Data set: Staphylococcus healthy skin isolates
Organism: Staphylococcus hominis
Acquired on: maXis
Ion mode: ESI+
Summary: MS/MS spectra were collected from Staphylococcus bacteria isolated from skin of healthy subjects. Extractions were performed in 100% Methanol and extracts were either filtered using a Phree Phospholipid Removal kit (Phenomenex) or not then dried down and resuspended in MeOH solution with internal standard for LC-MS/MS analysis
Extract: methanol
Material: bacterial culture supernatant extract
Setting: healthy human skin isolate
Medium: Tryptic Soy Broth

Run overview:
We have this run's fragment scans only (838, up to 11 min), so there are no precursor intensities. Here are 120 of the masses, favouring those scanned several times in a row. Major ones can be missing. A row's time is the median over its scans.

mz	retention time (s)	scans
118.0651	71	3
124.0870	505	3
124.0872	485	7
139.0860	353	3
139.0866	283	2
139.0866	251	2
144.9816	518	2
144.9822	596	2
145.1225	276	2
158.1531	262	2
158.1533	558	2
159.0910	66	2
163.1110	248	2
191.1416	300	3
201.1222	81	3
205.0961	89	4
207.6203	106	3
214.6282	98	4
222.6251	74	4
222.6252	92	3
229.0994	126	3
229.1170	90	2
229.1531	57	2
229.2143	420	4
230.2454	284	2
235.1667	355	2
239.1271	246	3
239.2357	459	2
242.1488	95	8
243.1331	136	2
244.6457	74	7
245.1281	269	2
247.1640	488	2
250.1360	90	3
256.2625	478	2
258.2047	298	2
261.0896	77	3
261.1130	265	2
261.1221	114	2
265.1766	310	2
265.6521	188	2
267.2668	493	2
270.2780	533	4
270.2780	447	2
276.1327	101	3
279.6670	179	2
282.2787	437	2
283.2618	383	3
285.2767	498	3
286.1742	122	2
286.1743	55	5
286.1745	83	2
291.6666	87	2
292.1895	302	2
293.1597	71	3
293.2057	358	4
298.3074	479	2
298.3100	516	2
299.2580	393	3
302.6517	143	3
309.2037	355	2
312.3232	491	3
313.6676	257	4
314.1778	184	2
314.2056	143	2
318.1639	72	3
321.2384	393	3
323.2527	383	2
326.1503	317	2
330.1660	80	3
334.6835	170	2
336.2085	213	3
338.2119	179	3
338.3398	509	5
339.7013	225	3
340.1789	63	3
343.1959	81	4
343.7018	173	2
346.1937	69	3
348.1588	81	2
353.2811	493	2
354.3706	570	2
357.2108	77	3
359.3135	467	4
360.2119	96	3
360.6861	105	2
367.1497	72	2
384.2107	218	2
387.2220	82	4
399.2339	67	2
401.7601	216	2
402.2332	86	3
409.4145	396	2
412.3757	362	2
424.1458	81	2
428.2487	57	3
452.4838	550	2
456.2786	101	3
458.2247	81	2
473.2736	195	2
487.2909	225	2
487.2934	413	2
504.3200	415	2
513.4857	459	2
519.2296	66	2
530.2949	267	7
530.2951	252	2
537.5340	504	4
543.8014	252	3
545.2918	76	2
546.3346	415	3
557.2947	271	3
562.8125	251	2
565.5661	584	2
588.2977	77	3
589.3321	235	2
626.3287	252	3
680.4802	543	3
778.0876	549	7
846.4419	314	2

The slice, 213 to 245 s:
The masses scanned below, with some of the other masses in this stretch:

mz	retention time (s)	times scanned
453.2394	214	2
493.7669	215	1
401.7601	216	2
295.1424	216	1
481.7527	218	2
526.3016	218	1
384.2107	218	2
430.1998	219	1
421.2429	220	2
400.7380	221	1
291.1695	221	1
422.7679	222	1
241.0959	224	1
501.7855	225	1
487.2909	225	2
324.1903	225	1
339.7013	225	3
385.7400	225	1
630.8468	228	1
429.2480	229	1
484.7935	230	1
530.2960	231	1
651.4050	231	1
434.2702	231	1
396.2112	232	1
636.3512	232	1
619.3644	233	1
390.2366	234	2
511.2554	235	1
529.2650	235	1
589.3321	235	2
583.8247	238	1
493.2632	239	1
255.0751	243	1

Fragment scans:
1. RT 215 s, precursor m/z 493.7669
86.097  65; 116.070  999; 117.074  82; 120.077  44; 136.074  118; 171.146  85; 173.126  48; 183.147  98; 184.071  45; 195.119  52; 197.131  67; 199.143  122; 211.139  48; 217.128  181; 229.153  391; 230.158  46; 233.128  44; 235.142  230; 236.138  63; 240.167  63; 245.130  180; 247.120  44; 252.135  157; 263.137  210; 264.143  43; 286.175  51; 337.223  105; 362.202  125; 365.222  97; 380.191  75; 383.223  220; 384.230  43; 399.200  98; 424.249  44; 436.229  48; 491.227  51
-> Small ions: 116.070 C5H10NO2+, 86.097 C5H12N+. No confident formula. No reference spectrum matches.

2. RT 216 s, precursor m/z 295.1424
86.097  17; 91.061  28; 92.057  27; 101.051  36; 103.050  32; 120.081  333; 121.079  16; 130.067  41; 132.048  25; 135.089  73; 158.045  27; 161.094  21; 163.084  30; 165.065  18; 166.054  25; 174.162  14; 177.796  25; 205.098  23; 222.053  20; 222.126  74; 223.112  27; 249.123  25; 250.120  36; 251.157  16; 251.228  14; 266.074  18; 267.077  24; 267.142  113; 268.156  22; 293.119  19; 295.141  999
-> C18H19N2O2+; most likely C18H18N2O2 as [M+H]+. No structure assigned. This scan alone may not settle the call. Confidence 0.75.
Annotated peaks:
- m/z 86.097 C5H12N+
- m/z 103.050 C3H7N2O2+
- m/z 120.081 C8H10N+
- m/z 130.067 C9H8N+
- m/z 161.094 C11H13O+
- m/z 165.065 C8H9N2O2+
- m/z 205.098 C11H13N2O2+ (loss of C7H6)
- m/z 222.053 C14H8NO2+ (loss of C4H11N)
- m/z 222.126 C16H16N+ (loss of C2H3NO2)
- m/z 223.112 C16H15O+ (loss of C2H4N2O)
- m/z 250.120 C17H16NO+ (loss of CH3NO)
- m/z 295.141 precursor

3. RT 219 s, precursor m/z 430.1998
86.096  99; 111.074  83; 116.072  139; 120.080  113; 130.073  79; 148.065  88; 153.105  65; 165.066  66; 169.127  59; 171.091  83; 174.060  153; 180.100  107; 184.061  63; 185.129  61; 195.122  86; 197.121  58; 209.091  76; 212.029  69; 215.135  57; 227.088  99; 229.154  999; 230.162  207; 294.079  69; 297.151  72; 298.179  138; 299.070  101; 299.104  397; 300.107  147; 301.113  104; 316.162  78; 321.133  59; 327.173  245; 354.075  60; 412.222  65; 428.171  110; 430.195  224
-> Small ions: 116.072 C5H10NO2+, 86.096 C5H12N+. No confident formula. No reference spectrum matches.

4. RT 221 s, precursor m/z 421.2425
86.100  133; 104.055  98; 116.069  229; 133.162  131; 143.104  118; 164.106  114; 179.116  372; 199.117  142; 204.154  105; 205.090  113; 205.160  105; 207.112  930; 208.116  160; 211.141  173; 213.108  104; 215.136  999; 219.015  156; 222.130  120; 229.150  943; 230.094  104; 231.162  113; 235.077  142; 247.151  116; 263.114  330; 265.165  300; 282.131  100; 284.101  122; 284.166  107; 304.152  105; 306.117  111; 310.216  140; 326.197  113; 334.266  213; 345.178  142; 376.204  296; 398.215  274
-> C21H33N4O5+; most likely C21H32N4O5 as [M+H]+. No structure assigned. Confidence 0.75. Class: Carboxylic acids and derivatives. This scan alone may not settle the call.
Annotated peaks:
- m/z 116.069 C5H10NO2+
- m/z 179.116 C10H15N2O+
- m/z 199.117 C8H15N4O2+
- m/z 205.090 C6H13N4O4+
- m/z 205.160 C14H21O+
- m/z 207.112 C11H15N2O2+
- m/z 211.141 C6H19N4O4+
- m/z 231.162 C13H19N4+
- m/z 247.151 C12H23O5+
- m/z 263.114 C12H15N4O3+
- m/z 265.165 C13H21N4O2+
- m/z 282.131 C14H20NO5+
- m/z 284.166 C18H22NO2+
- m/z 304.152 C17H22NO4+
- m/z 326.197 C17H28NO5+ (loss of C4H5N3)
- m/z 345.178 C19H25N2O4+ (loss of C2H8N2O)

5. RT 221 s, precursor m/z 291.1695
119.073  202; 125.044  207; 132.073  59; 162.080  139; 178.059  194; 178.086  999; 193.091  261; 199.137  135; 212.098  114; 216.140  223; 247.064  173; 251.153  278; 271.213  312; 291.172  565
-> Ion formula probably C16H23N2O3+. This scan alone may not settle the call. Confidence 0.71.
Annotated peaks:
- m/z 178.086 C10H12NO2+
- m/z 216.140 C14H18NO+ (loss of C2H5NO2)
- m/z 291.172 precursor

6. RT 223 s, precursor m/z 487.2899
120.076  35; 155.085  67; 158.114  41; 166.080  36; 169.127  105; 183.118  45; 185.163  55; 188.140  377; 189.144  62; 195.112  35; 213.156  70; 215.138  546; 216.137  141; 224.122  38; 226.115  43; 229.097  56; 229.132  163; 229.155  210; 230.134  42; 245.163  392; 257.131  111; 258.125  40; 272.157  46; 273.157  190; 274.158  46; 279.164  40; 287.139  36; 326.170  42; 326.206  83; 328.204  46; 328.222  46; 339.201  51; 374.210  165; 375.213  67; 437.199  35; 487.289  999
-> Ion formula probably C26H39N4O5+. Confidence 0.75.
Annotated peaks:
- m/z 120.076 C3H10N3O2+
- m/z 155.085 C12H11+
- m/z 166.080 C4H12N3O4+
- m/z 183.118 C14H15+
- m/z 185.163 C10H21N2O+
- m/z 195.112 C10H15N2O2+
- m/z 215.138 C10H19N2O3+
- m/z 216.137 C14H18NO+
- m/z 224.122 C7H18N3O5+
- m/z 229.097 C13H13N2O2+
- m/z 229.132 C14H17N2O+
- m/z 229.155 C11H21N2O3+
- m/z 272.157 C12H22N3O4+
- m/z 279.164 C10H23N4O5+
- m/z 287.139 C16H19N2O3+
- m/z 326.170 C15H24N3O5+
- m/z 326.206 C16H28N3O4+
- m/z 328.222 C16H30N3O4+
- m/z 339.201 C16H27N4O4+
- m/z 487.289 precursor

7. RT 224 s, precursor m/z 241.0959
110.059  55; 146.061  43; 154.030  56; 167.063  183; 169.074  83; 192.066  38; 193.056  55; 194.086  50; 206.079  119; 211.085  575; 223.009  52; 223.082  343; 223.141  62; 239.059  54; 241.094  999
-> Ion formula C14H13N2O2+; adduct and structure open. This scan alone may not settle the call.

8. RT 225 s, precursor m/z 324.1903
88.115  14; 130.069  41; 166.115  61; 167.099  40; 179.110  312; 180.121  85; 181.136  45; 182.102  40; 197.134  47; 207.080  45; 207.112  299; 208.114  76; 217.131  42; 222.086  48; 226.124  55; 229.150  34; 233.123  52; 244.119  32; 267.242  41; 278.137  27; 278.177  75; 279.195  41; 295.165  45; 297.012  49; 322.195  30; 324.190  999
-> Ion formula probably C16H26N3O4+. This scan alone may not settle the call.

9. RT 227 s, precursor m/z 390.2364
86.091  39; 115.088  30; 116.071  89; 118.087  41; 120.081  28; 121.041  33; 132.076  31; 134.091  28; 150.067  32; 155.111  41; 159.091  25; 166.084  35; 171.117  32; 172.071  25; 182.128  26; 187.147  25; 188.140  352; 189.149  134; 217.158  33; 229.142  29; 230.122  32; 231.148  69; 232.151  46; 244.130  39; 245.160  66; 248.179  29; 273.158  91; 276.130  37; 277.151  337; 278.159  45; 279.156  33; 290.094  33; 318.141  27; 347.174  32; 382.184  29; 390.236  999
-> Ion formula probably C21H32N3O4+. This scan alone may not settle the call. Confidence 0.76.
Annotated peaks:
- m/z 115.088 C5H11N2O+
- m/z 116.071 C5H10NO2+
- m/z 118.087 C5H12NO2+
- m/z 120.081 C8H10N+
- m/z 132.076 C4H10N3O2+
- m/z 134.091 C4H12N3O2+
- m/z 159.091 C10H11N2+
- m/z 166.084 C9H12NO2+
- m/z 171.117 C13H15+
- m/z 172.071 C6H10N3O3+
- m/z 182.128 C9H16N3O+
- m/z 187.147 C14H19+
- m/z 188.140 C8H18N3O2+
- m/z 189.149 C10H21O3+
- m/z 217.158 C15H21O+
- m/z 229.142 C12H21O4+
- m/z 231.148 C14H19N2O+
- m/z 232.151 C11H22NO4+
- m/z 273.158 C16H21N2O2+
- m/z 277.151 C15H21N2O3+
- m/z 318.141 C16H20N3O4+ (loss of C5H12)
- m/z 390.236 precursor

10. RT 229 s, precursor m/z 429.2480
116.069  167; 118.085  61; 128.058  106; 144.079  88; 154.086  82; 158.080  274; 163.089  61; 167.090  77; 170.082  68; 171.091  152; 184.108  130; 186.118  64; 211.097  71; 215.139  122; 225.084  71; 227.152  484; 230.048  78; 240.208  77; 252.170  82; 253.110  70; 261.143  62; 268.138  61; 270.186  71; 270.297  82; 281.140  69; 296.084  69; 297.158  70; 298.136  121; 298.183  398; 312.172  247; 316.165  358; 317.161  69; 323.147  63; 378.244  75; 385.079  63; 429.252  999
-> Small ions: 118.085 C5H12NO2+, 116.069 C5H10NO2+. Ranked ion formulas (unconfirmed): C23H33N4O4+ 0.09. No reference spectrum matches.

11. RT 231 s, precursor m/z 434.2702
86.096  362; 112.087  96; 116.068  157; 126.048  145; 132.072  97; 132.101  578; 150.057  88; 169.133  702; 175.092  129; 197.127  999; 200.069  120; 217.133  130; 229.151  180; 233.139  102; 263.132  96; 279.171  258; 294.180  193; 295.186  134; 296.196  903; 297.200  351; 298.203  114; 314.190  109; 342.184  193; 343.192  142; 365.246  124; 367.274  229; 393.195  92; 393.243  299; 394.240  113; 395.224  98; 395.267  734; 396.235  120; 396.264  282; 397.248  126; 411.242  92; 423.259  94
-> Small ions: 86.096 C5H12N+. No confident formula. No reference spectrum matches.

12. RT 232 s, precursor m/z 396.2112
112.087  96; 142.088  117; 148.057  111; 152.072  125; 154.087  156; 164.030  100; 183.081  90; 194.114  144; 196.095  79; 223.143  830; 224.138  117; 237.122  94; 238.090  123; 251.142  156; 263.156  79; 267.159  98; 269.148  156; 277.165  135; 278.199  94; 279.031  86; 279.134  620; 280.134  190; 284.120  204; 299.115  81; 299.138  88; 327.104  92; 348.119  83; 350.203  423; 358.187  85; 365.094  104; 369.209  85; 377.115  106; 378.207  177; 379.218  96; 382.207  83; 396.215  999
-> C19H30N3O6+; most likely C19H29N3O6 as [M+H]+. No structure assigned. This scan alone may not settle the call. Confidence 0.86.
Annotated peaks:
- m/z 112.087 C5H10N3+
- m/z 142.088 C7H12NO2+
- m/z 152.072 C8H10NO2+
- m/z 154.087 C8H12NO2+
- m/z 164.030 C3H6N3O5+
- m/z 183.081 C13H11O+
- m/z 194.114 C6H16N3O4+
- m/z 223.143 C12H19N2O2+
- m/z 224.138 C11H18N3O2+
- m/z 237.122 C12H17N2O3+
- m/z 251.142 C18H19O+
- m/z 263.156 C18H19N2+
- m/z 267.159 C15H23O4+
- m/z 269.148 C13H21N2O4+
- m/z 277.165 C13H25O6+
- m/z 279.134 C14H19N2O4+
- m/z 280.134 C18H18NO2+
- m/z 299.138 C17H19N2O3+
- m/z 350.203 C18H28N3O4+ (loss of CH2O2)
- m/z 396.215 precursor

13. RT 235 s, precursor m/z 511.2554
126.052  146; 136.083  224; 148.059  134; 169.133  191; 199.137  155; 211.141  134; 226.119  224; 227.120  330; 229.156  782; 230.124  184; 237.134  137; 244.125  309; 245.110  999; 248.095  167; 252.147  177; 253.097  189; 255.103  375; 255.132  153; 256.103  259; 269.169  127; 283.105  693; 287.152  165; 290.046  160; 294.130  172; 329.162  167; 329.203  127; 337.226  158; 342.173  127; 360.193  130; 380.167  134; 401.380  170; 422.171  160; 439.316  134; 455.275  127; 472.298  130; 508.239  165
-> C27H35N4O6+; most likely C27H34N4O6 as [M+H]+. No structure assigned. This scan alone may not settle the call. Confidence 0.90.
Annotated peaks:
- m/z 148.059 C5H10NO4+
- m/z 169.133 C9H17N2O+
- m/z 211.141 C6H19N4O4+
- m/z 226.119 C10H16N3O3+
- m/z 227.120 C14H15N2O+
- m/z 245.110 C17H13N2+
- m/z 253.097 C15H13N2O2+
- m/z 255.103 C16H15O3+
- m/z 269.169 C10H25N2O6+
- m/z 294.130 C15H20NO5+
- m/z 380.167 C26H22NO2+
- m/z 422.171 C23H24N3O5+ (loss of C4H11NO)

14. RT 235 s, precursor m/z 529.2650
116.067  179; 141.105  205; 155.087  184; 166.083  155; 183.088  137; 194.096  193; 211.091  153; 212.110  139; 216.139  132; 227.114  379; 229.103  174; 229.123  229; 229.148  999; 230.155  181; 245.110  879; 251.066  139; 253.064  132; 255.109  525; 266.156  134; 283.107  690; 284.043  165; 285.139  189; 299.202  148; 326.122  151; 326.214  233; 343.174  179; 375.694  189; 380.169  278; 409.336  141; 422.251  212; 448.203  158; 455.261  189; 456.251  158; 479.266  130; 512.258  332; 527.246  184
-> Ion formula probably C27H37N4O7+. Another ion of the same compound would help confirm this. Confidence 0.71.
Annotated peaks:
- m/z 155.087 C12H11+
- m/z 166.083 C4H12N3O4+
- m/z 194.096 C14H12N+
- m/z 211.091 C6H15N2O6+
- m/z 216.139 C14H18NO+
- m/z 229.123 C15H17O2+
- m/z 251.066 C11H11N2O5+
- m/z 255.109 C10H15N4O4+
- m/z 266.156 C18H20NO+
- m/z 283.107 C16H15N2O3+
- m/z 299.202 C20H27O2+
- m/z 326.122 C15H20NO7+
- m/z 380.169 C19H26NO7+
- m/z 448.203 C22H30N3O7+ (loss of C5H7N)
- m/z 455.261 C25H35N4O4+ (loss of C2H2O3)
- m/z 456.251 C25H34N3O5+ (loss of C2H3NO2)

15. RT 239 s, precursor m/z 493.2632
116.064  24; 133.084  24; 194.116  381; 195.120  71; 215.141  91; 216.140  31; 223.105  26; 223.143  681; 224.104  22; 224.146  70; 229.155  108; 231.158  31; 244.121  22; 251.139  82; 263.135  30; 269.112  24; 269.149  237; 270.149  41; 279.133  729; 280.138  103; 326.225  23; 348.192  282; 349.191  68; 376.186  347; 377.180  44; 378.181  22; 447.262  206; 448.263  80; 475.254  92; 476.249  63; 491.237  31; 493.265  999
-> C24H37N4O7+; most likely C24H36N4O7 as [M+H]+. No structure assigned. Confidence 0.84.
Annotated peaks:
- m/z 194.116 C11H16NO2+
- m/z 216.140 C14H18NO+
- m/z 223.143 C12H19N2O2+
- m/z 229.155 C11H21N2O3+
- m/z 251.139 C13H19N2O3+
- m/z 263.135 C9H19N4O5+
- m/z 269.149 C13H21N2O4+
- m/z 279.133 C14H19N2O4+
- m/z 376.186 C19H26N3O5+
- m/z 377.180 C18H25N4O5+
- m/z 447.262 C23H35N4O5+ (loss of CH2O2)
- m/z 475.254 C24H35N4O6+ (loss of H2O)
- m/z 493.265 precursor

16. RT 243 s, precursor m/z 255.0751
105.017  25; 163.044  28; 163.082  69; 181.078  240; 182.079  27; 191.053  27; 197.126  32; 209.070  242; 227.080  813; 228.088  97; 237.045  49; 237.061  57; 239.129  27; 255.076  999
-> C14H11N2O3+; most likely C14H10N2O3 as [M+H]+. No structure assigned. This scan alone may not settle the call. Confidence 0.93.
Annotated peaks:
- m/z 209.070 C13H9N2O+ (loss of CH2O2)
- m/z 227.080 C13H11N2O2+ (loss of CO)
- m/z 255.076 precursor
Structure candidates for C14H10N2O3 [M+H]+, most likely first:
- 9H-Pyrido(3,4-b)indole-3-carboxylic acid, 1-acetyl-, CC(=O)c1nc(C(=O)O)cc2c1[nH]c1ccccc12 (13%)
- O=C(O)c1cc2c([nH]c3ccccc32)c(C=CO)n1 (in silico) (4%)
- 5-methyl-4-oxo-1H-1,10-phenanthroline-2-carboxylic acid, Cc1cc2cccnc2c2[nH]c(C(=O)O)cc(=O)c12 (3%)
- none of these (80%)

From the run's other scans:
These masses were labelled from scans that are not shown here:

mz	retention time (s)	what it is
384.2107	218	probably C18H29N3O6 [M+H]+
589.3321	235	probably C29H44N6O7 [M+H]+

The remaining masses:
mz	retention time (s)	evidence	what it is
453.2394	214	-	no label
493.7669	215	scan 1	no label
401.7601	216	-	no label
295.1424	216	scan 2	probably C18H18N2O2 [M+H]+
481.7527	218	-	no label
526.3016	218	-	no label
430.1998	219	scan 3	no label
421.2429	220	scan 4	probably C21H32N4O5 [M+H]+
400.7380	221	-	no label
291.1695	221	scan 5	tentatively C16H23N2O3+
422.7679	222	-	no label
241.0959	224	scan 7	probably C14H13N2O2+
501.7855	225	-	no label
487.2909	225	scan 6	tentatively C26H39N4O5+
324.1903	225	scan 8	tentatively C16H26N3O4+
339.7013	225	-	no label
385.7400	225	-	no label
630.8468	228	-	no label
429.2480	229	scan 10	no label
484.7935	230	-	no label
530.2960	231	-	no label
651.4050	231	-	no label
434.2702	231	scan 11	no label
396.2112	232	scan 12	probably C19H29N3O6 [M+H]+
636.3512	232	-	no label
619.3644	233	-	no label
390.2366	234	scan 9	tentatively C21H32N3O4+
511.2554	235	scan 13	probably C27H34N4O6 [M+H]+
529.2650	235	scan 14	tentatively C27H37N4O7+
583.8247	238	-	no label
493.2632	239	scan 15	probably C24H36N4O7 [M+H]+
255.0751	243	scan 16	probably C14H10N2O3 [M+H]+